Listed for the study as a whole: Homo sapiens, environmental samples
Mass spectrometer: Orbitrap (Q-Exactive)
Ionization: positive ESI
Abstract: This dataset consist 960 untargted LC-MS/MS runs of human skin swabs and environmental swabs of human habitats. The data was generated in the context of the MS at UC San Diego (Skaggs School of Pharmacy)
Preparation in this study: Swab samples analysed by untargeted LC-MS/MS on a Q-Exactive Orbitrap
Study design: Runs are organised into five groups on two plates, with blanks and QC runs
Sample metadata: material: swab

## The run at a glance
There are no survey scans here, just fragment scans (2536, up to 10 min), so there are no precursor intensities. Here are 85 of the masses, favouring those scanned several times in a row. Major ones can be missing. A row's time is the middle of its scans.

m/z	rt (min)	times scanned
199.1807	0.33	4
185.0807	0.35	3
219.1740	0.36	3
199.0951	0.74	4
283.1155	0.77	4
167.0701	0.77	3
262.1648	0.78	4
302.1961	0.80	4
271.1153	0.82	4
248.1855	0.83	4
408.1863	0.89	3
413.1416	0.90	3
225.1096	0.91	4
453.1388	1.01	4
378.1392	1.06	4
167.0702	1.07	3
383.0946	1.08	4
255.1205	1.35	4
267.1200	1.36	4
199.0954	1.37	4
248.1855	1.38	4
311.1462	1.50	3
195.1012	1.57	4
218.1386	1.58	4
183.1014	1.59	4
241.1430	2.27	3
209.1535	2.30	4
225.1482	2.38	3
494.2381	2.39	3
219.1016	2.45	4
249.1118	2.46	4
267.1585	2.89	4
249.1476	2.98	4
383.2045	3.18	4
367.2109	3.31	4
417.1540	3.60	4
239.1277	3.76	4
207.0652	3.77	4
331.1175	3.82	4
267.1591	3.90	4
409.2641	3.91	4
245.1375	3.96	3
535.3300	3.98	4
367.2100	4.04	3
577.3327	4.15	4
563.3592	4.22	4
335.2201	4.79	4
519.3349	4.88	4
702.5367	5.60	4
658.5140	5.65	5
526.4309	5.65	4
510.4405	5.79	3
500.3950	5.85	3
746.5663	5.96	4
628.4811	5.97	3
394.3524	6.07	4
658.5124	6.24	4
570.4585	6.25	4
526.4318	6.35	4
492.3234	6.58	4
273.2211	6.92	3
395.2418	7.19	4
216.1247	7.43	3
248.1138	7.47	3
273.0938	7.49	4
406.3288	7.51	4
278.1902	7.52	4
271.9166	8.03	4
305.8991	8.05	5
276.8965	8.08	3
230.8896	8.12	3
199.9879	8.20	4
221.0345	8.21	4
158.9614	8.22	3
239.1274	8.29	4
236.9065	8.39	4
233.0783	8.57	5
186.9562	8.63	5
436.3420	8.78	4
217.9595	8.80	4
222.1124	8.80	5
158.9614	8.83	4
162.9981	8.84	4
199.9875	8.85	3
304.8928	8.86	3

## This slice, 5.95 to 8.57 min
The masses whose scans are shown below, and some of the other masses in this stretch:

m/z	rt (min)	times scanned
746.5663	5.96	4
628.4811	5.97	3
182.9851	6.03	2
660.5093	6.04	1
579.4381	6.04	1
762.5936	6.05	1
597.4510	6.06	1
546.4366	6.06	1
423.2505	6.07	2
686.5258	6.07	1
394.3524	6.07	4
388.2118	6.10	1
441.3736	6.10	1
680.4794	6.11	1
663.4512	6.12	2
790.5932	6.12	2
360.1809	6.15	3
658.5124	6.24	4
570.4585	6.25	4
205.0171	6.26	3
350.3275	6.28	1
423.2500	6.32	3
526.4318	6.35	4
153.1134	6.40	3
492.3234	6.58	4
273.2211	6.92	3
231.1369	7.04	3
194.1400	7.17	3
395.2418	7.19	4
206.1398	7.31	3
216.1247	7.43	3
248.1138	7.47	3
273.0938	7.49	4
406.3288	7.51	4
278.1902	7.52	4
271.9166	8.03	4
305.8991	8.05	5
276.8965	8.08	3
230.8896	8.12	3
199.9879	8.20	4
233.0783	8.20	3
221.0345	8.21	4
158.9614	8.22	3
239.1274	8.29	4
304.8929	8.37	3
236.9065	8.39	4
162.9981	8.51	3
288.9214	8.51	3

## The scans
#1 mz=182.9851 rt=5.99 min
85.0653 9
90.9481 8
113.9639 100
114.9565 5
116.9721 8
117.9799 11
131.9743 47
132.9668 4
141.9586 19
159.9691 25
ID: Likely inorganic or metal-containing ion. Estimated probability 0.80.

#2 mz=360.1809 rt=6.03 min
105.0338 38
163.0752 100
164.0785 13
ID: [M+NH4]+ of C20H22O5; best candidate, uncertain: Di(propylene glycol) dibenzoate, CC(COCC(C)OC(=O)c1ccccc1)OC(=O)c1ccccc1. Estimated probability 0.63. Likely class: Benzene and substituted derivatives.
Peaks:
  m/z 163.0752 C10H11O2+
  m/z 105.0338 C7H5O+
Ranked candidates for C20H22O5 [M+NH4]+:
  63% Di(propylene glycol) dibenzoate, CC(COCC(C)OC(=O)c1ccccc1)OC(=O)c1ccccc1
  14% 2-(2-benzoyloxypropoxy)propyl benzoate, CC(COC(=O)c1ccccc1)OCC(C)OC(=O)c1ccccc1
  6% 2-(1-benzoyloxypropan-2-yloxy)propyl benzoate, CC(COC(=O)c1ccccc1)OC(C)COC(=O)c1ccccc1
  4% 3-(3-benzoyloxypropoxy)propyl benzoate, O=C(OCCCOCCCOC(=O)c1ccccc1)c1ccccc1
  13% none of these

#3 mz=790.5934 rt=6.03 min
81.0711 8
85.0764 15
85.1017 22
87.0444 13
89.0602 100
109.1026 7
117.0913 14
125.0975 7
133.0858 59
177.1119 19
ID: Low-mass fragments fit 117.0913 C6H13O2+, 89.0602 C4H9O2+, 87.0444 C4H7O2+, 85.1017 C6H13+, 85.0764 C4H9N2+. Possible markers: 89.0602 (polyethylene glycol unit). No formula scored well. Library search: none.

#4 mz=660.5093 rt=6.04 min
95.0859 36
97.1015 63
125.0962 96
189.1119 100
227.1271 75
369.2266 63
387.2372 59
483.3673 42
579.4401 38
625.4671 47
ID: Low-mass fragments fit 97.1015 C7H13+, 95.0859 C7H11+. No formula scored well. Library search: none.

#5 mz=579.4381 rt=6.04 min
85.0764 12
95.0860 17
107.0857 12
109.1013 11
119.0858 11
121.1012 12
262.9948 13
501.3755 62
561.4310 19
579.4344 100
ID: Low-mass fragments fit 119.0858 C9H11+, 109.1013 C8H13+, 107.0857 C8H11+, 95.0860 C7H11+, 85.0764 C4H9N2+. No formula scored well. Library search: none.

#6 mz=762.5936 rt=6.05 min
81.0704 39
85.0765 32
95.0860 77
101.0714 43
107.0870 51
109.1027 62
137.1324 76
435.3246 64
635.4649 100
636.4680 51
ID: Low-mass fragments fit 137.1324 C10H17+, 101.0714 C4H9N2O+, 95.0860 C7H11+, 85.0765 C4H9N2+, 81.0704 C6H9+. No formula scored well. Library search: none.

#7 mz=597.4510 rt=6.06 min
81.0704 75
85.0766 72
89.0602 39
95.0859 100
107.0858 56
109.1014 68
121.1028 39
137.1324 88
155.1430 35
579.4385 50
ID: Tentative composition C38H61O5+. Another ion of the same compound would help confirm this. Estimated probability 0.81.
Peaks:
  m/z 579.4385 C38H59O4+
  m/z 155.1430 C10H19O+
  m/z 137.1324 C10H17+
  m/z 109.1014 C8H13+
  m/z 107.0858 C8H11+
  m/z 95.0859 C7H11+
  m/z 81.0704 C6H9+

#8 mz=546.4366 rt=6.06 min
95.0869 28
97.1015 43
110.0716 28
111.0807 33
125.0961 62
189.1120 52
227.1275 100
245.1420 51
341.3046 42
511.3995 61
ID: The ion is C30H60NO7+. Estimated probability 0.99. Likely class: Glycerolipids.
Peaks:
  m/z 511.3995 C30H55O6+
  m/z 341.3046 C21H41O3+
  m/z 245.1420 C15H19NO2+•
  m/z 227.1275 C12H19O4+
  m/z 189.1120 C9H17O4+
  m/z 111.0807 C7H11O+
  m/z 97.1015 C7H13+

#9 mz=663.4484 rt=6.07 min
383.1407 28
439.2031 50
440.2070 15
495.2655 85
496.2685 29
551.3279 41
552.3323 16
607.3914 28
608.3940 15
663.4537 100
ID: No formula scored well. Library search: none.

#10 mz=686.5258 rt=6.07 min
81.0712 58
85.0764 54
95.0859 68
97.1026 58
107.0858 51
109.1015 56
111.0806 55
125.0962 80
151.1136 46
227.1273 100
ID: Low-mass fragments fit 111.0806 C7H11O+, 109.1015 C8H13+, 107.0858 C8H11+, 95.0859 C7H11+, 85.0764 C4H9N2+. No formula scored well. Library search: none.

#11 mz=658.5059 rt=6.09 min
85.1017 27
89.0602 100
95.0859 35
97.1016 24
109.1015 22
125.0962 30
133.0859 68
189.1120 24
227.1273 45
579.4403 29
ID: [M+NH4]+ of C33H68O11; a weak lead is C13-Alcohol-10-ethoxylate, CCCCCCCCCCCCCOCCOCCOCCOCCOCCOCCOCCOCCOCCOCCO or something close to it. A better scan would help confirm this. Estimated probability 0.51.
Peaks:
  m/z 227.1273 C12H19O4+
  m/z 189.1120 C9H17O4+
  m/z 109.1015 C8H13+
  m/z 97.1016 C7H13+
  m/z 95.0859 C7H11+
  m/z 89.0602 C4H9O2+
  m/z 85.1017 C6H13+
Ranked candidates for C33H68O11 [M+NH4]+:
  29% C13-Alcohol-10-ethoxylate, CCCCCCCCCCCCCOCCOCCOCCOCCOCCOCCOCCOCCOCCOCCO
  3% CC(C)CCCCCCCCCCOCCOCCOCCOCCOCCOCCOCCOCCOCCOCCO
  68% none of these

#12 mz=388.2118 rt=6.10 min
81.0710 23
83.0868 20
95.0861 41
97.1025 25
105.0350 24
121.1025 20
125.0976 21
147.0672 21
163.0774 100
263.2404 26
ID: Tentative composition C22H30NO5+. A better scan would help confirm this.

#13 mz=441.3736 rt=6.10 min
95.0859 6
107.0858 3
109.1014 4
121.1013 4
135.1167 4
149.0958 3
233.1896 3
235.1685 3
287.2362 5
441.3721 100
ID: Level 2: 11-oxo-alpha-amyrin | C30H48O2 | [M+H]+ | CC1CCC2(C)CCC3(C)C(=CC(=O)C4C5(C)CCC(O)C(C)(C)C5CCC43C)C2C1C Stereochemistry is not determined. (Prenol lipids).
Peaks:
  m/z 441.3721 precursor
  m/z 287.2362 C20H31O+
  m/z 235.1685 C15H23O2+
  m/z 233.1896 C16H25O+
  m/z 135.1167 C10H15+
  m/z 109.1014 C8H13+
  m/z 107.0858 C8H11+
  m/z 95.0859 C7H11+

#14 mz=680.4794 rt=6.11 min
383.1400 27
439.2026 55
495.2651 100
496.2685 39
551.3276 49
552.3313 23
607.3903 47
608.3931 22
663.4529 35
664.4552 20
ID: Likely Tris(2,4-di-tert-butylphenyl)phosphate, CC(C)(C)c1ccc(OP(=O)(Oc2ccc(C(C)(C)C)cc2C(C)(C)C)Oc2ccc(C(C)(C)C)cc2C(C)(C)C)c(C(C)(C)C)c1 (C42H63O4P, [M+NH4]+). Estimated probability 0.84. Likely class: Organic phosphoric acids and derivatives.
Peaks:
  m/z 663.4529 C42H64O4P+
  m/z 607.3903 C38H56O4P+
  m/z 551.3276 C34H48O4P+
  m/z 495.2651 C30H40O4P+
  m/z 439.2026 C26H32O4P+
  m/z 383.1400 C22H24O4P+
Ranked candidates for C42H63O4P [M+NH4]+:
  84% Tris(2,4-di-tert-butylphenyl)phosphate, CC(C)(C)c1ccc(OP(=O)(Oc2ccc(C(C)(C)C)cc2C(C)(C)C)Oc2ccc(C(C)(C)C)cc2C(C)(C)C)c(C(C)(C)C)c1
  16% none of these

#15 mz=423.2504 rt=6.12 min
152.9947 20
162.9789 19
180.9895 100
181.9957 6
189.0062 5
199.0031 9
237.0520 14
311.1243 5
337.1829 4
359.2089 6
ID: Tentative composition C20H40O7P+. Estimated probability 0.62.
Peaks:
  m/z 311.1243 C12H24O7P+
  m/z 237.0520 C8H14O6P+
  m/z 180.9895 C4H6O6P+
  m/z 162.9789 C4H4O5P+
  m/z 152.9947 C3H6O5P+
Ranked candidates for C20H39O7P [M+H]+:
  36% dibutyl 2-dibutoxyphosphorylbutanedioate, CCCCOC(=O)CC(C(=O)OCCCC)P(=O)(OCCCC)OCCCC
  64% none of these

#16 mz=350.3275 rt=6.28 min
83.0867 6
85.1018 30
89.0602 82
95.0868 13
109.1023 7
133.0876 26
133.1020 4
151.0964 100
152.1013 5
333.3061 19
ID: C19H44NO4+; most likely C19H40O4 as [M+NH4]+. No structure assigned. Estimated probability 0.91. Likely class: Organooxygen compounds.
Peaks:
  m/z 151.0964 C6H15O4+
  m/z 85.1018 C6H13+
Ranked candidates for C19H40O4 [M+NH4]+:
  50% 2-[2-(2-tridecoxyethoxy)ethoxy]ethanol, CCCCCCCCCCCCCOCCOCCOCCO
  9% 2-[2-(2-tridecan-2-yloxyethoxy)ethoxy]ethanol, CCCCCCCCCCCC(C)OCCOCCOCCO
  41% none of these

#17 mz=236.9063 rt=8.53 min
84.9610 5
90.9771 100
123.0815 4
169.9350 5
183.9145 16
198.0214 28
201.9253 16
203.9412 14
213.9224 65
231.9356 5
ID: Likely inorganic or metal-containing ion. Estimated probability 0.80.

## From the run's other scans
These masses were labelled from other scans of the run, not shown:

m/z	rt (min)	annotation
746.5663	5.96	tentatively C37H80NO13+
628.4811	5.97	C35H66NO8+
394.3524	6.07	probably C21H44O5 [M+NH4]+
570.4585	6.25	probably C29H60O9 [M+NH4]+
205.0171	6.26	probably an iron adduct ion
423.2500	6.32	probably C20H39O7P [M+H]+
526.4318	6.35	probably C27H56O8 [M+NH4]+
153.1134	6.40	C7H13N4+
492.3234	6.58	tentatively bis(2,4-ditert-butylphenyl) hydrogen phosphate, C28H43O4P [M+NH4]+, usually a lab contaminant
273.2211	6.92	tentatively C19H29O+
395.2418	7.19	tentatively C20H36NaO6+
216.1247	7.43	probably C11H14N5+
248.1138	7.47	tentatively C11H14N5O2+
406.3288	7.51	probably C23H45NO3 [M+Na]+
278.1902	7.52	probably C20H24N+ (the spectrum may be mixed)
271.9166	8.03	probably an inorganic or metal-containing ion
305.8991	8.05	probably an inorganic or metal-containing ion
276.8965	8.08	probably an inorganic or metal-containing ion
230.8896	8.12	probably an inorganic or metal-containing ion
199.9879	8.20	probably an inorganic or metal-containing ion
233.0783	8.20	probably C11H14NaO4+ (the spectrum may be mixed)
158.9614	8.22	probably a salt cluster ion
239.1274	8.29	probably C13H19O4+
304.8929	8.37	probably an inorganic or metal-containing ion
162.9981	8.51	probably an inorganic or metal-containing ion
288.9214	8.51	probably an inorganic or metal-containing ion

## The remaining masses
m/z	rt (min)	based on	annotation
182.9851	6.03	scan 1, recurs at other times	probably an inorganic or metal-containing ion (perhaps background, or a peak's tail)
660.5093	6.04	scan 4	unlabelled
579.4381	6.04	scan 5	unlabelled
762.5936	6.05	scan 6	unlabelled
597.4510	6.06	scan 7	tentatively C38H61O5+
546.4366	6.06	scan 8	C30H60NO7+
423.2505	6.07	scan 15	tentatively C20H40O7P+
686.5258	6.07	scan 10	unlabelled
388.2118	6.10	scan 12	tentatively C22H30NO5+
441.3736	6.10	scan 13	putatively 11-oxo-alpha-amyrin, C30H48O2 [M+H]+
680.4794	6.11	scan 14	likely Tris(2,4-di-tert-butylphenyl)phosphate, C42H63O4P [M+NH4]+, usually a lab contaminant
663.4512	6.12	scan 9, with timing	probably [M+H]+ of the molecule that gives 680.4794 (likely Tris(2,4-di-tert-butylphenyl)phosphate), usually a lab contaminant
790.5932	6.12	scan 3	unlabelled
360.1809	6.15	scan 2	tentatively Di(propylene glycol) dibenzoate, C20H22O5 [M+NH4]+, usually a lab contaminant
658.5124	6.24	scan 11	tentatively C13-Alcohol-10-ethoxylate or an isomer, C33H68O11 [M+NH4]+, usually a lab contaminant
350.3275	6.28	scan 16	probably C19H40O4 [M+NH4]+
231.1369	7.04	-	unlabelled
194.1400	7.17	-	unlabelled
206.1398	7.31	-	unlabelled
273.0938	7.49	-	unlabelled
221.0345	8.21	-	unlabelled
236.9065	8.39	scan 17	probably an inorganic or metal-containing ion

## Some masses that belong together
- At 6.11 min, 2 masses probably come from one molecule, likely Tris(2,4-di-tert-butylphenyl)phosphate (C42H63O4P), usually a lab contaminant: 680.4794 [M+NH4]+ and 663.4512 [M+H]+.